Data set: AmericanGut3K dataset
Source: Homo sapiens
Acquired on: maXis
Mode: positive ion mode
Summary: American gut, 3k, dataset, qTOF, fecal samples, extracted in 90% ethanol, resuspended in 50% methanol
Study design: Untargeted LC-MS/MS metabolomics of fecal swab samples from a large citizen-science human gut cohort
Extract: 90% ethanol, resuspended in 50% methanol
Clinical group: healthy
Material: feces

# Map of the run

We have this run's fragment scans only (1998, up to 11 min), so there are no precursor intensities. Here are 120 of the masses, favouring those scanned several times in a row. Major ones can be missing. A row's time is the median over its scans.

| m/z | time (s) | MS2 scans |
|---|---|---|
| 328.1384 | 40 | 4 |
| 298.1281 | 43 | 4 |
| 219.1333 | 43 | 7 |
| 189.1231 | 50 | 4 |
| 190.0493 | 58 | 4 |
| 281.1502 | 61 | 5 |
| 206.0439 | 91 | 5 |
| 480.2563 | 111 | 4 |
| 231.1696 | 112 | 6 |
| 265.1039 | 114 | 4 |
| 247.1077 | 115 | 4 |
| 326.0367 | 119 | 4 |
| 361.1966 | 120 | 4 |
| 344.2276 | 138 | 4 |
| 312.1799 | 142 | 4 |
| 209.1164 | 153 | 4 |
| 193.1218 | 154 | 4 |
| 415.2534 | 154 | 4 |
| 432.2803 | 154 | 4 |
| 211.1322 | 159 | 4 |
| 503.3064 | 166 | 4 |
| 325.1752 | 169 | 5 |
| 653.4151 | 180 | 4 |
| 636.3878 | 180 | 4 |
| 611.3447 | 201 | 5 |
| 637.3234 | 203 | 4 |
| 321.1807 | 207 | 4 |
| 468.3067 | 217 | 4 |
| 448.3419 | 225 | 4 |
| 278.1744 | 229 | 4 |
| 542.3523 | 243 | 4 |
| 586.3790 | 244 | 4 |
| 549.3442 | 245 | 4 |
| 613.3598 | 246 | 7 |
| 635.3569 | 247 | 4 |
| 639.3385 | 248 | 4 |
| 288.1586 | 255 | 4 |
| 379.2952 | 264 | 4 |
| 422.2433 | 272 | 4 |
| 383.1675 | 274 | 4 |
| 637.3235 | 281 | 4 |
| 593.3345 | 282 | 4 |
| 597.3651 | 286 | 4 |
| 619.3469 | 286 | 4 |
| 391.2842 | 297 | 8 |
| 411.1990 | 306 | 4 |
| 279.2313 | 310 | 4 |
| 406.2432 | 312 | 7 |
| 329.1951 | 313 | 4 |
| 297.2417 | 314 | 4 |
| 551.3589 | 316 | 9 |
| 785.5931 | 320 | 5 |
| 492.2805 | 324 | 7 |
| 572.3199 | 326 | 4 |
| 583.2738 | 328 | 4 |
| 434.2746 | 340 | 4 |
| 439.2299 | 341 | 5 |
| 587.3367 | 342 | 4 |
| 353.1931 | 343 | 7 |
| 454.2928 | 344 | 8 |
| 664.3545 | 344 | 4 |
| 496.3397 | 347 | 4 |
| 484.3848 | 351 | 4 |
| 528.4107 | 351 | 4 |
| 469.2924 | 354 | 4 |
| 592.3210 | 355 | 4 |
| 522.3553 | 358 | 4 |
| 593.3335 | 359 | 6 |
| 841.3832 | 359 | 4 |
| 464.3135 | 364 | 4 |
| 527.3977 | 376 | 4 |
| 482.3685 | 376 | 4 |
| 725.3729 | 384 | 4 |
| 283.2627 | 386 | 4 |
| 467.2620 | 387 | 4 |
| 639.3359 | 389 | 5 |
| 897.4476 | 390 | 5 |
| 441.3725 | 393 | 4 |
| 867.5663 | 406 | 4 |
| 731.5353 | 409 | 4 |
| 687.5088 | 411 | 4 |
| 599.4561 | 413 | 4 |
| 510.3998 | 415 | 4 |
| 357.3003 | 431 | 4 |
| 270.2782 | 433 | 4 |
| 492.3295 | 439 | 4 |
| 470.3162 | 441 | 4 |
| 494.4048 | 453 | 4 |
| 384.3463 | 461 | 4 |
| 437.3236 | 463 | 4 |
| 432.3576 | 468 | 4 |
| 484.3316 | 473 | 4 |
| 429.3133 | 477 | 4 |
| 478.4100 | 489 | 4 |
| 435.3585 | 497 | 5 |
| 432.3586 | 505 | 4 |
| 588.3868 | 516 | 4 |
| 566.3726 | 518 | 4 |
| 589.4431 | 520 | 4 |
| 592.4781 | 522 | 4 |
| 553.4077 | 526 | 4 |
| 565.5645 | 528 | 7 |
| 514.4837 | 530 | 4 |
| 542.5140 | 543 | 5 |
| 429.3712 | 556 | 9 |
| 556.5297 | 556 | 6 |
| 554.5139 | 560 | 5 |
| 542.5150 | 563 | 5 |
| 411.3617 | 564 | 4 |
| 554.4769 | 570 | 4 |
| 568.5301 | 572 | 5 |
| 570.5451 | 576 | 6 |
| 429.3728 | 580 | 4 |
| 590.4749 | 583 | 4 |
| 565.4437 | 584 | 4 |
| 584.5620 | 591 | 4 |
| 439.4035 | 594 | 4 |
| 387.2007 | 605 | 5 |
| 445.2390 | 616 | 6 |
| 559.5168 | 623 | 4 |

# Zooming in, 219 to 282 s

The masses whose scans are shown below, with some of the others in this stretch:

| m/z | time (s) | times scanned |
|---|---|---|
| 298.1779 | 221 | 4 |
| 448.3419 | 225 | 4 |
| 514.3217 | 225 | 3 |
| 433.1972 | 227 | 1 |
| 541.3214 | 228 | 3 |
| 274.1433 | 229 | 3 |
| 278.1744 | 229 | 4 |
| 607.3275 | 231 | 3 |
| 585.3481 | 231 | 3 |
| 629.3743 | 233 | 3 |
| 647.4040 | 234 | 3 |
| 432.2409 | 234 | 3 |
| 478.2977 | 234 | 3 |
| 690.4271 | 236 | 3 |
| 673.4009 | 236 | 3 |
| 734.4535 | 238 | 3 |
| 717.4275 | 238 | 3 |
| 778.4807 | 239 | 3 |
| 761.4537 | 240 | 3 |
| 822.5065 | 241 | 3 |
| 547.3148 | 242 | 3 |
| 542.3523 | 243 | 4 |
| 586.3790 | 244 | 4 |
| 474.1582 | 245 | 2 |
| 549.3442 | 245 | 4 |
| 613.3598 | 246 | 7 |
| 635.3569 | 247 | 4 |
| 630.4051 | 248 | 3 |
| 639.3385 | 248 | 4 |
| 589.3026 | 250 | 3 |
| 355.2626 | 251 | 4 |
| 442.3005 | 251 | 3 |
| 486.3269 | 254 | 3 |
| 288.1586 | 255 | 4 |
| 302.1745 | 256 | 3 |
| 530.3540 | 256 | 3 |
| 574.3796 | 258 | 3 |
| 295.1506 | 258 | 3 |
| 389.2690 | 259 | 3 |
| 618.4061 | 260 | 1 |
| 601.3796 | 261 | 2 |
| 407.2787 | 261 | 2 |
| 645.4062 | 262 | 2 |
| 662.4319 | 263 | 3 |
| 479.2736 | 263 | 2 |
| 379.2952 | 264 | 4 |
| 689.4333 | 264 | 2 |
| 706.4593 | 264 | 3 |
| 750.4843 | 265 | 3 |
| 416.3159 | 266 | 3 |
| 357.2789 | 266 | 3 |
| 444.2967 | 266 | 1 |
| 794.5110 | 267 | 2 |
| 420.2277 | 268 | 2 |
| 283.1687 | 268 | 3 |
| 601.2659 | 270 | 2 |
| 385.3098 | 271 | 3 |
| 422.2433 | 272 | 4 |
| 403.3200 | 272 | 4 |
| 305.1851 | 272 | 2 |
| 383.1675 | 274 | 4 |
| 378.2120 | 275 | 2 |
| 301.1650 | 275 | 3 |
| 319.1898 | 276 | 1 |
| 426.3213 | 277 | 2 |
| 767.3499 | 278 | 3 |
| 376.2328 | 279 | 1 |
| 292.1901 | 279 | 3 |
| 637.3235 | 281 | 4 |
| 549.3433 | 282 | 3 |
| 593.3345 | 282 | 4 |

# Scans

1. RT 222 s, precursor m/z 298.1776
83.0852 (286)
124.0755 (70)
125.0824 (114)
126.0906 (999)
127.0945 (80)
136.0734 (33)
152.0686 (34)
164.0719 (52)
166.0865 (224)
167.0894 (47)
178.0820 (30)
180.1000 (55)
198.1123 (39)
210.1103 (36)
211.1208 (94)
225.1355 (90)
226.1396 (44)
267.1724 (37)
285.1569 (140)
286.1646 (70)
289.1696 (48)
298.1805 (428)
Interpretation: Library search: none. No formula scored well. Fragments with one fitting formula: 166.0865 C9H12NO2+, 124.0755 C7H10NO+, 83.0852 C6H11+.

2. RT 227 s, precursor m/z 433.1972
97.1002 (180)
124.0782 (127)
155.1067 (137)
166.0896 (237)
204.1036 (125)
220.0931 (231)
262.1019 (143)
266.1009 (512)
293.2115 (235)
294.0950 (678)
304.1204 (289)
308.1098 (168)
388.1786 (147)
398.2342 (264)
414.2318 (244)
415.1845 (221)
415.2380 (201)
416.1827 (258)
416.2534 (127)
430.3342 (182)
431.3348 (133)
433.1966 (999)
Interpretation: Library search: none. Tentative formulas, best first: C22H29N2O7+, score 0.34. Losses from the precursor: H2O to 415.1845. Fragments with one fitting formula: 155.1067 C9H15O2+, 97.1002 C7H13+.

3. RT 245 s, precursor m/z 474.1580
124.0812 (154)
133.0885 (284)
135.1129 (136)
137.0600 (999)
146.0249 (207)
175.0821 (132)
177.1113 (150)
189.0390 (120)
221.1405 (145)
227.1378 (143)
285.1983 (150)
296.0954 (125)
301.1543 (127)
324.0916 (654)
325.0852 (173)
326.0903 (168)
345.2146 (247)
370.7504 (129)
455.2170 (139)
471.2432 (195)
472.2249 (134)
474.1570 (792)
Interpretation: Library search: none. No formula scored well. Fragments with one fitting formula: 137.0600 C8H9O2+.

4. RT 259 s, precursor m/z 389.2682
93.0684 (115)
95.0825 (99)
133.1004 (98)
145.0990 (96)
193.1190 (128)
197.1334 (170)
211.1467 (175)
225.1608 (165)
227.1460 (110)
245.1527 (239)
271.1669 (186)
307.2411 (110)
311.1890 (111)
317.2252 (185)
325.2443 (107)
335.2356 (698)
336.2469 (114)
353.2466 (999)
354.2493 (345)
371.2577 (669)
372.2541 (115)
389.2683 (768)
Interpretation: Tentatively 7-Ketodeoxycholic acid, CC(CCC(=O)O)C1CCC2C3C(=O)CC4CC(O)CCC4(C)C3CC(O)C12C (C24H38O5, [M+H-H2O]+).
Chance of each structure: 7-Ketodeoxycholic acid, CC(CCC(=O)O)C1CCC2C3C(=O)CC4CC(O)CCC4(C)C3CC(O)C12C as [M+H-H2O]+: 68% | CC(CCC(=O)O)C1CCC2C3=CCC4CC(O)CCC4(C)C3=CC(O)C21C as [M+H]+: 4% | other: 28%
Peak formulas, by exact mass: 389.2683 = precursor | 371.2577 = C24H35O3+ | 353.2466 = C24H33O2+ | 335.2356 = C24H31O+ | 317.2252 = C24H29+ | 307.2411 = C23H31+ | 271.1669 = C18H23O2+ | 245.1527 = C16H21O2+ | 211.1467 = C16H19+ | 133.1004 = C10H13+ | 93.0684 = C7H9+

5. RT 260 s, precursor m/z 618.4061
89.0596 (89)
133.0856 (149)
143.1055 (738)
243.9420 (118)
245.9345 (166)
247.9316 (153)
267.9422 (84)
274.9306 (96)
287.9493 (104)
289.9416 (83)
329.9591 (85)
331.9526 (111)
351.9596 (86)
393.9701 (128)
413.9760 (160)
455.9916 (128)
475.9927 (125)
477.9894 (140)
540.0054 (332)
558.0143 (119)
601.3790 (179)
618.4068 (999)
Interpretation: Likely formula C28H56O13 ([M+NH4]+, ion C28H60NO13+).

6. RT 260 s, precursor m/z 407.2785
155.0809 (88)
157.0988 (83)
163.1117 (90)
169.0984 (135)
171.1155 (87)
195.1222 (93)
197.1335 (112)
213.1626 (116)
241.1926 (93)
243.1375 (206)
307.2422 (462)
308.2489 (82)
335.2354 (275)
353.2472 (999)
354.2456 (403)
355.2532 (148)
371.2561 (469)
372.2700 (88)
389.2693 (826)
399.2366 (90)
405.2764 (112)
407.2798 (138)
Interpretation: Appears at about the same time as scan 4, and the two masses fit one molecule, C24H38O5, as [M+H-H2O]+ there and [M+H]+ here. Without that clue: Tentatively 3-alpha-7-beta-12-keto, CC(CCC(=O)O)C1CCC2C3C(O)CC4CC(O)CCC4(C)C3CC(=O)C12C (C24H38O5, [M+H]+).
Chance of each structure for C24H38O5 [M+H]+: 3-alpha-7-beta-12-keto, CC(CCC(=O)O)C1CCC2C3C(O)CC4CC(O)CCC4(C)C3CC(=O)C12C: 54% | 3alpha,12beta-Dihydroxy-11-oxo-5beta-cholan-24-oic Acid, CC(CCC(=O)O)C1CCC2C3CCC4CC(O)CCC4(C)C3C(=O)C(O)C12C: 5% | CC(CCC(=O)O)C1CC(=O)C2C3CCC4CC(O)CCC4(C)C3CC(O)C12C: 4% | other: 37%
Peak formulas, by exact mass: 389.2693 = C24H37O4+ | 371.2561 = C24H35O3+ | 353.2472 = C24H33O2+ | 335.2354 = C24H31O+ | 307.2422 = C23H31+ | 241.1926 = C18H25+ | 213.1626 = C16H21+ | 195.1222 = C8H19O5+ | 171.1155 = C13H15+ | 163.1117 = C11H15O+

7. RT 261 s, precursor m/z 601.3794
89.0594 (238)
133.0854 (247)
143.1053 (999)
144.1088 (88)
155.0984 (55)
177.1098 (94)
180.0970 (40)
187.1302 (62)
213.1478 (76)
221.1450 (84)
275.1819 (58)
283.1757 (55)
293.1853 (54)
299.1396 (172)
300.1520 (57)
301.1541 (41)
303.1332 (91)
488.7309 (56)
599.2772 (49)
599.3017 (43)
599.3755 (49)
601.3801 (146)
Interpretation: Elutes with scan 5, and the two masses fit one molecule, C28H56O13, as [M+NH4]+ there and [M+H]+ here. So this ion is probably C28H57O13+.
Peak formulas, by exact mass: 601.3801 = precursor | 213.1478 = C12H21O3+ | 143.1053 = C8H15O2+ | 133.0854 = C6H13O3+ | 89.0594 = C4H9O2+

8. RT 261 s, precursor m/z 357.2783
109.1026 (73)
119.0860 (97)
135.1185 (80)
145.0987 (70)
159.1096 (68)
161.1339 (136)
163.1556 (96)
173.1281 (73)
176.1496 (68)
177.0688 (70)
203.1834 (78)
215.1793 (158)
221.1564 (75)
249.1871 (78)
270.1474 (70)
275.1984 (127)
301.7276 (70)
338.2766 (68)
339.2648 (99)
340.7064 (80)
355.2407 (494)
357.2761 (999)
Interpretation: Tentative composition C24H37O2+.

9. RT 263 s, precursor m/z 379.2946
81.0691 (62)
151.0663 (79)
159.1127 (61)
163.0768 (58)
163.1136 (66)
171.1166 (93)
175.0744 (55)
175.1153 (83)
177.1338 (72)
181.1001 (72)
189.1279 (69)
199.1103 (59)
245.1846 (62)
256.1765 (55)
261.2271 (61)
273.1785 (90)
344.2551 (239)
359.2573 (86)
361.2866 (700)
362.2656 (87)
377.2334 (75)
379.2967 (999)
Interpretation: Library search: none. No formula scored well. Losses from the precursor: NH3 to 362.2656, H2O + NH3 to 344.2551. Fragments with one fitting formula: 171.1166 C13H15+, 81.0691 C6H9+.

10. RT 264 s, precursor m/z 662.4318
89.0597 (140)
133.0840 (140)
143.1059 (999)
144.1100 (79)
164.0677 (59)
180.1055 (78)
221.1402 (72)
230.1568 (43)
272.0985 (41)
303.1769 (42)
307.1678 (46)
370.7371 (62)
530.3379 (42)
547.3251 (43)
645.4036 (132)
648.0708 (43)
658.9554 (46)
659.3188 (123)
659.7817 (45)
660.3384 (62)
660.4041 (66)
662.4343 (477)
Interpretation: Tentative composition C30H64NO14+.
Peak formulas, by exact mass: 662.4343 = precursor | 645.4036 = C30H61O14+ | 307.1678 = C21H23O2+ | 303.1769 = C15H27O6+ | 143.1059 = C8H15O2+ | 89.0597 = C4H9O2+

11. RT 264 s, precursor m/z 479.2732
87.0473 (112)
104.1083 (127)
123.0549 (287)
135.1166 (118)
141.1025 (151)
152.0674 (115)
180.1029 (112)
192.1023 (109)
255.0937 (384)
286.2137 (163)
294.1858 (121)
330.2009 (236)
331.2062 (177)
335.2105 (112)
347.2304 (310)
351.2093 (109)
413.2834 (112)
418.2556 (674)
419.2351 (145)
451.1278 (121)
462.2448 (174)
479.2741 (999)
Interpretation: Tentative composition C25H39N2O7+. This scan alone may not settle the call.
Peak formulas, by exact mass: 479.2741 = precursor | 462.2448 = C25H36NO7+ | 418.2556 = C24H36NO5+ | 351.2093 = C15H31N2O7+ | 347.2304 = C20H31N2O3+ | 335.2105 = C22H27N2O+ | 331.2062 = C24H27O+ | 286.2137 = C19H28NO+ | 141.1025 = C7H13N2O+ | 135.1166 = C10H15+ | 123.0549 = C6H7N2O+

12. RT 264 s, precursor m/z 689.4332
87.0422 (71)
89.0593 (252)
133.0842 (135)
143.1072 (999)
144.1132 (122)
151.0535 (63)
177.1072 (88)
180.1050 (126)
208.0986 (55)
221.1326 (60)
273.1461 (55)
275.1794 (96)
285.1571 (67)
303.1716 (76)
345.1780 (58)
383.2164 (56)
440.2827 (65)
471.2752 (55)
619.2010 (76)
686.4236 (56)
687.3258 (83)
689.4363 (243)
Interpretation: Tentative composition C32H65O15+. Another ion of the same compound would help confirm this.

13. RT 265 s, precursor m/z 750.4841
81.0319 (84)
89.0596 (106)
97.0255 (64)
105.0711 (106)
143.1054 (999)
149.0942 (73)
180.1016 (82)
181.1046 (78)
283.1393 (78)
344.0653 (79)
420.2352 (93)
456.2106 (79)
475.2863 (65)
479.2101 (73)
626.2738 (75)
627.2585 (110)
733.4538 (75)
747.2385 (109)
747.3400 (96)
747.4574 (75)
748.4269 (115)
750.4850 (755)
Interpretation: Likely formula C34H68O16 ([M+NH4]+, ion C34H72NO16+). This scan alone may not settle the call.
Chance of each structure for C34H68O16 [M+NH4]+: CCCCCC(=O)OCCOCCOCCOCCOCCOCCOCCOCCOCCOCCOCCOCCOCCOCCO (in silico): 16% | other: 84%
Peak formulas, by exact mass: 750.4850 = precursor | 733.4538 = C34H69O16+ | 180.1016 = C10H14NO2+ | 143.1054 = C8H15O2+ | 89.0596 = C4H9O2+

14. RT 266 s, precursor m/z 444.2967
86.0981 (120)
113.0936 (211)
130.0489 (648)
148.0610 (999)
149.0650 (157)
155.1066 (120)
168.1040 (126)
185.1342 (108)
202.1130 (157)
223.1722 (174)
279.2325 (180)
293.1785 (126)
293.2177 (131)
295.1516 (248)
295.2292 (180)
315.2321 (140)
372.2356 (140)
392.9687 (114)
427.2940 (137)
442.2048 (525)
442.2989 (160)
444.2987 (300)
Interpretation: Likely formula C23H41NO7 ([M+H]+, ion C23H42NO7+).

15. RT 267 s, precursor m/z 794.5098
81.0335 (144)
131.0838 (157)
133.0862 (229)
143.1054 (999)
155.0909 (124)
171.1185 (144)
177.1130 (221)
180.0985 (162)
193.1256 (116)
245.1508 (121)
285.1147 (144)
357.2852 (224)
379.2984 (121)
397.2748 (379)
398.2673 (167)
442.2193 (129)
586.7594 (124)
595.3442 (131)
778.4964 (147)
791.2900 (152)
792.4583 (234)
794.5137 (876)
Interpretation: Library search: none. No formula scored well. Fragments with one fitting formula: 133.0862 C6H13O3+, 81.0335 C5H5O+. Commonly read as 133.0862 (polyethylene glycol unit), though other structures fit.

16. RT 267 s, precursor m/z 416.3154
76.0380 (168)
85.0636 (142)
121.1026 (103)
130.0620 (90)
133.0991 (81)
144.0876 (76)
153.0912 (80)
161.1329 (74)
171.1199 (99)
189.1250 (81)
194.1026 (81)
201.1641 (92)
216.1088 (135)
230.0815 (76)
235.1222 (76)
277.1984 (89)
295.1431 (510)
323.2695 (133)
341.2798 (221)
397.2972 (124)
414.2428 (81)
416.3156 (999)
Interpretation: Tentative composition C26H42NO3+.

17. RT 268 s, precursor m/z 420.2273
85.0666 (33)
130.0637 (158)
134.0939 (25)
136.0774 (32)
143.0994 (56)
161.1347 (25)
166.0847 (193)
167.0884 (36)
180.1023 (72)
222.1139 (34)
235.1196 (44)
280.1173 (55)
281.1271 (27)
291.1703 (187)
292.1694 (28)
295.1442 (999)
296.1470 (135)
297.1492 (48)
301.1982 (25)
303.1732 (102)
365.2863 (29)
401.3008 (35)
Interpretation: Tentative composition C25H30N3O3+.
Peak formulas, by exact mass: 303.1732 = C22H23O+ | 295.1442 = C18H19N2O2+ | 291.1703 = C16H23N2O3+ | 166.0847 = C9H12NO2+ | 130.0637 = C9H8N+

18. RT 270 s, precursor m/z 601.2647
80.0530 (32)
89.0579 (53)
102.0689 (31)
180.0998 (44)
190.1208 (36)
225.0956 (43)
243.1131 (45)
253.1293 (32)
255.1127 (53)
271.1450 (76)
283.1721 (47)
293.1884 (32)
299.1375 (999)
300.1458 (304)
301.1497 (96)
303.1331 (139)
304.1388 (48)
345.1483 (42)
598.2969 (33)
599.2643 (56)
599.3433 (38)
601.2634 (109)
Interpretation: Likely formula C33H36N4O7 ([M+H]+, ion C33H37N4O7+). Class: Tetrapyrroles and derivatives.
Peak formulas, by exact mass: 601.2634 = precursor | 345.1483 = C23H21O3+ | 303.1331 = C16H19N2O4+ | 300.1458 = C17H20N2O3+• | 299.1375 = C17H19N2O3+ | 255.1127 = C15H15N2O2+ | 243.1131 = C14H15N2O2+ | 225.0956 = C8H17O7+

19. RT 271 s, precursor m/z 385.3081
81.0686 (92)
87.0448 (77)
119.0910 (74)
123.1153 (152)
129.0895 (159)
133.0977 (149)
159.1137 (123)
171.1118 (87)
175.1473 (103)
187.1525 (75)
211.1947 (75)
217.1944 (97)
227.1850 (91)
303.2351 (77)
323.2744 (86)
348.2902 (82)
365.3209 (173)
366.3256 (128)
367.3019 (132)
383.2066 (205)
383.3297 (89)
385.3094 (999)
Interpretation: Tentative composition C26H41O2+. This scan alone may not settle the call.

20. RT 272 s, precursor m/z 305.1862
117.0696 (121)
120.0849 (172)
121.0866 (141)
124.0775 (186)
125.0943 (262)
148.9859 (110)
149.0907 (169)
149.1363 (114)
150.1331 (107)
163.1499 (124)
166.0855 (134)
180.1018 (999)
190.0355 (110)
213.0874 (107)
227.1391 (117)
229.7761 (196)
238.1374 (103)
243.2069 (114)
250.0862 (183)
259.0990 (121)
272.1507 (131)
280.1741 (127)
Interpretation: Tentative composition C17H25N2O3+.

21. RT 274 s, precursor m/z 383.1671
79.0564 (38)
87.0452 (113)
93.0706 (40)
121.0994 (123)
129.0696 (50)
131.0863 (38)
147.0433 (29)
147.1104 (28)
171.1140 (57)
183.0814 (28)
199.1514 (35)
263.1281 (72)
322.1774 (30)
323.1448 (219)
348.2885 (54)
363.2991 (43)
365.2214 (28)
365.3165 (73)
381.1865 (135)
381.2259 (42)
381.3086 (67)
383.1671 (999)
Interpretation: Tentative composition C17H28NaO8+. This scan alone may not settle the call.

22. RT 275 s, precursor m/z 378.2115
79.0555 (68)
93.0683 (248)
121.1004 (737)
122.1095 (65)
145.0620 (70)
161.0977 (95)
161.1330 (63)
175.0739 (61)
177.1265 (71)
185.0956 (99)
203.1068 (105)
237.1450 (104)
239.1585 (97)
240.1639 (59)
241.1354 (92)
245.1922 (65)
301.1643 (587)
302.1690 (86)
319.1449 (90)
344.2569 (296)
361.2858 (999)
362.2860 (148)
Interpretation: Likely formula C17H28O8 ([M+NH4]+, ion C17H32NO8+). Some main peaks are unassigned, so the spectrum may be mixed.

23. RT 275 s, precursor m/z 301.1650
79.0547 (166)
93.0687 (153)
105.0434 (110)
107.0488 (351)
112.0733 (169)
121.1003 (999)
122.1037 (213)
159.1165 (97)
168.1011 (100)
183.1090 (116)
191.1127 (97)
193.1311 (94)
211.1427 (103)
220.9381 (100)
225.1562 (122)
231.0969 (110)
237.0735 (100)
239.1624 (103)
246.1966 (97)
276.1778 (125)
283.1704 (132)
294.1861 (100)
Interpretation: Likely formula C15H24O6 ([M+H]+, ion C15H25O6+). This scan alone may not settle the call.
Peak formulas, by exact mass: 239.1624 = C14H23O3+ | 159.1165 = C12H15+ | 121.1003 = C9H13+ | 107.0488 = C7H7O+ | 93.0687 = C7H9+ | 79.0547 = C6H7+

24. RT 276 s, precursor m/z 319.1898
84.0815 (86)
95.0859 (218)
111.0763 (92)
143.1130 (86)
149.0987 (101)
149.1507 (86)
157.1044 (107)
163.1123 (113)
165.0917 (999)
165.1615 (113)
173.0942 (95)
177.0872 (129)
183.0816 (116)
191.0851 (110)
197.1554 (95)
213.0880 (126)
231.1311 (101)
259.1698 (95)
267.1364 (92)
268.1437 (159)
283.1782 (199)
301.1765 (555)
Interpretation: Ion formula C19H27O4+; adduct and structure open. This scan alone may not settle the call.

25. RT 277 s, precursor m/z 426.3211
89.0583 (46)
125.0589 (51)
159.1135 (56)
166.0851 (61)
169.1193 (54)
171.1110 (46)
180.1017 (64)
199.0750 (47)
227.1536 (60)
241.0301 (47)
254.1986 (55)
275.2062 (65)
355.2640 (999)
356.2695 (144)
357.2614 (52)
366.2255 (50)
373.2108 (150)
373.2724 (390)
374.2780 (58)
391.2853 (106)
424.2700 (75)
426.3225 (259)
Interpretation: Ion formula C24H44NO5+; adduct and structure open.

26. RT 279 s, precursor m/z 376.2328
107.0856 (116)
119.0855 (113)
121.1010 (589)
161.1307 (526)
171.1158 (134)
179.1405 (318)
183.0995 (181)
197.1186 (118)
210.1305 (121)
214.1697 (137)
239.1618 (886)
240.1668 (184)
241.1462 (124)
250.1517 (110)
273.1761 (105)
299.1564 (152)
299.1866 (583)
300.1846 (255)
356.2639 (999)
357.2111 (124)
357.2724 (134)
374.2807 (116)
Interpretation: Ion formula C18H34NO7+; adduct and structure open. This scan alone may not settle the call.

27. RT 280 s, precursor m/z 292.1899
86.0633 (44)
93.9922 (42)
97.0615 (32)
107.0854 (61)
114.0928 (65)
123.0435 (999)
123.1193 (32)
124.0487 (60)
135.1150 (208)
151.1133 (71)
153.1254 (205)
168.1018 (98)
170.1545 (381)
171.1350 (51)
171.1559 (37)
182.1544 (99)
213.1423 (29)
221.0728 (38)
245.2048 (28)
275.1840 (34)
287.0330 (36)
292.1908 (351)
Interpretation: Tentative composition C17H26NO3+. This scan alone may not settle the call.
Peak formulas, by exact mass: 292.1908 = precursor | 168.1018 = C9H14NO2+ | 123.0435 = C7H7O2+ | 107.0854 = C8H11+ | 93.9922 = C4NO2+

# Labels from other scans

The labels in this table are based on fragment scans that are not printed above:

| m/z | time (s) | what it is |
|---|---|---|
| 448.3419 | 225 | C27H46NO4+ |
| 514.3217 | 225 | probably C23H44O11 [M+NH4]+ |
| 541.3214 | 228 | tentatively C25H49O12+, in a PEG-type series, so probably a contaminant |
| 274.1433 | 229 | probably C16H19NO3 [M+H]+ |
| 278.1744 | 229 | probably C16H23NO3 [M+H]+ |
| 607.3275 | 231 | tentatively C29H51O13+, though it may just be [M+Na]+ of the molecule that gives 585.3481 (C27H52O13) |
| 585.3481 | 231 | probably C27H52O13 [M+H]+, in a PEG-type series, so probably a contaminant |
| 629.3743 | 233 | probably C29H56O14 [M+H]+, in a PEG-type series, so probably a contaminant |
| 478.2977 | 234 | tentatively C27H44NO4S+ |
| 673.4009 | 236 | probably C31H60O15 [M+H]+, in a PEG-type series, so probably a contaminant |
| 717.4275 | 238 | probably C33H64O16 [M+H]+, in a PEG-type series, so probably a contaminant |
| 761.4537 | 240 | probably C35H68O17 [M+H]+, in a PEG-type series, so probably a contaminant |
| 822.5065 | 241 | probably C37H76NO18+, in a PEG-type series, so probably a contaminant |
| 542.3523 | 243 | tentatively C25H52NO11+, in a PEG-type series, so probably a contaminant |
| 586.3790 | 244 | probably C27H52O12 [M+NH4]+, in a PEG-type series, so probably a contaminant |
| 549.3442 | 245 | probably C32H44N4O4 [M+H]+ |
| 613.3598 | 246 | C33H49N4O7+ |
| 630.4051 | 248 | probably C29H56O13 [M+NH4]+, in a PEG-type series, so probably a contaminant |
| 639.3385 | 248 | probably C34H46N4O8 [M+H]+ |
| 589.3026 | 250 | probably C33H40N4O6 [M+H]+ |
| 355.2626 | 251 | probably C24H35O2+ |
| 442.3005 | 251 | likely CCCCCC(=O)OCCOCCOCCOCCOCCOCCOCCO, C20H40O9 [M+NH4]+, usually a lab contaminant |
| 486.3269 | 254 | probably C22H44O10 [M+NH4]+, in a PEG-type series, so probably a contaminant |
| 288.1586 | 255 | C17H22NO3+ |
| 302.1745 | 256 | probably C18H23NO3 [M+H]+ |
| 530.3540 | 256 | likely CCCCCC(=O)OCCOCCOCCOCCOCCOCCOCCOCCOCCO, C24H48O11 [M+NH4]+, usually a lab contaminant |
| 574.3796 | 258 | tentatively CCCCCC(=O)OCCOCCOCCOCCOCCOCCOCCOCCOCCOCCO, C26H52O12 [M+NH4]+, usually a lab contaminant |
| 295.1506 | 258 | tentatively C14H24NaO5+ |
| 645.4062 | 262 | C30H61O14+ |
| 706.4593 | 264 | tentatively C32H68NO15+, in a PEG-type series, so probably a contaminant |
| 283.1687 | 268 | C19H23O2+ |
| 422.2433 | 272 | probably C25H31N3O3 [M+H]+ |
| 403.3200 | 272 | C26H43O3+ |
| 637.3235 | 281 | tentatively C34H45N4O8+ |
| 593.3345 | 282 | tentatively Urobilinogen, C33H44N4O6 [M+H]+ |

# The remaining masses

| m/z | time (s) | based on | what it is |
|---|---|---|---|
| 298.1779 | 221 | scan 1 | unlabelled |
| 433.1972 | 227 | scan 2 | unlabelled |
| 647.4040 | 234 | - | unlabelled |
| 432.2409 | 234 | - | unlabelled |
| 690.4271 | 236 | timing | probably [M+NH4]+ of the molecule that gives 673.4009 (C31H60O15), in a PEG-type series, so probably a contaminant |
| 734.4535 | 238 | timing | probably [M+NH4]+ of the molecule that gives 717.4275 (C33H64O16), in a PEG-type series, so probably a contaminant |
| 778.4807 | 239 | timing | probably [M+NH4]+ of the molecule that gives 761.4537 (C35H68O17), in a PEG-type series, so probably a contaminant |
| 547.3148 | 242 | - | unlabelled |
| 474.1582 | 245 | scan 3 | unlabelled |
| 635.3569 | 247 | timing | probably [M+Na]+ of the molecule that gives 630.4051 (C29H56O13), in a PEG-type series, so probably a contaminant |
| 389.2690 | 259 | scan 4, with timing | tentatively 7-Ketodeoxycholic acid, C24H38O5 [M+H-H2O]+, though it may just be [M+H-H2O]+ of the molecule that gives 407.2787 (tentatively 3-alpha-7-beta-12-keto) |
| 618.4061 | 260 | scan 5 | probably C28H56O13 [M+NH4]+, in a PEG-type series, so probably a contaminant |
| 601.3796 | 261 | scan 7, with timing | probably [M+H]+ of the molecule that gives 618.4061 (C28H56O13), in a PEG-type series, so probably a contaminant |
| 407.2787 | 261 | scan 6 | tentatively 3-alpha-7-beta-12-keto, C24H38O5 [M+H]+ |
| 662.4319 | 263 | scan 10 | tentatively C30H64NO14+, in a PEG-type series, so probably a contaminant |
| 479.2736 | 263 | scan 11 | tentatively C25H39N2O7+ |
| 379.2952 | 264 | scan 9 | unlabelled |
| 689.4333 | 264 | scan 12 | tentatively C32H65O15+ |
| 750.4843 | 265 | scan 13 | probably C34H68O16 [M+NH4]+, in a PEG-type series, so probably a contaminant |
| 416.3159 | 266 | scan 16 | tentatively C26H42NO3+ |
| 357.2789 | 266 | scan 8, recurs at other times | tentatively C24H37O2+ (perhaps background, or a peak's tail) |
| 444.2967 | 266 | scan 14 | probably C23H41NO7 [M+H]+ |
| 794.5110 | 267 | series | probably an ethoxylated polymer, in a series 44.026 Da apart in neutral mass |
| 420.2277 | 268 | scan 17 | tentatively C25H30N3O3+ |
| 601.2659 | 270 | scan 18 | probably C33H36N4O7 [M+H]+ |
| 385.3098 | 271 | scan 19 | tentatively C26H41O2+ |
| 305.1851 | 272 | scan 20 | tentatively C17H25N2O3+ |
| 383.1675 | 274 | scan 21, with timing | probably [M+Na]+ of the molecule that gives 378.2120 (C17H28O8) |
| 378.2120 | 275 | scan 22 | probably C17H28O8 [M+NH4]+ (the spectrum may be mixed) |
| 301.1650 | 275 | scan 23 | probably C15H24O6 [M+H]+ |
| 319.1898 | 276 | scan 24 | probably C19H27O4+ |
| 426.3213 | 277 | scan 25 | probably C24H44NO5+ |
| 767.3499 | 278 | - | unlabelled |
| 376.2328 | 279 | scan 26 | probably C18H34NO7+ |
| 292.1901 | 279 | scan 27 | tentatively C17H26NO3+ |
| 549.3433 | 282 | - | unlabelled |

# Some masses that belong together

- At 236 s, 2 masses probably come from one molecule, C31H60O15, in a PEG-type series, so probably a contaminant: 673.4009 [M+H]+ and 690.4271 [M+NH4]+.
- At 238 s, 2 masses probably come from one molecule, C33H64O16, in a PEG-type series, so probably a contaminant: 717.4275 [M+H]+ and 734.4535 [M+NH4]+.
- At 240 s, 2 masses probably come from one molecule, C35H68O17, in a PEG-type series, so probably a contaminant: 761.4537 [M+H]+ and 778.4807 [M+NH4]+.
- At 248 s, 2 masses probably come from one molecule, C29H56O13, in a PEG-type series, so probably a contaminant: 630.4051 [M+NH4]+ and 635.3569 [M+Na]+.
- At 260 s, 2 masses probably come from one molecule, C28H56O13, in a PEG-type series, so probably a contaminant: 618.4061 [M+NH4]+ and 601.3796 [M+H]+.
- At 275 s, 2 masses probably come from one molecule, C17H28O8: 378.2120 [M+NH4]+ and 383.1675 [M+Na]+.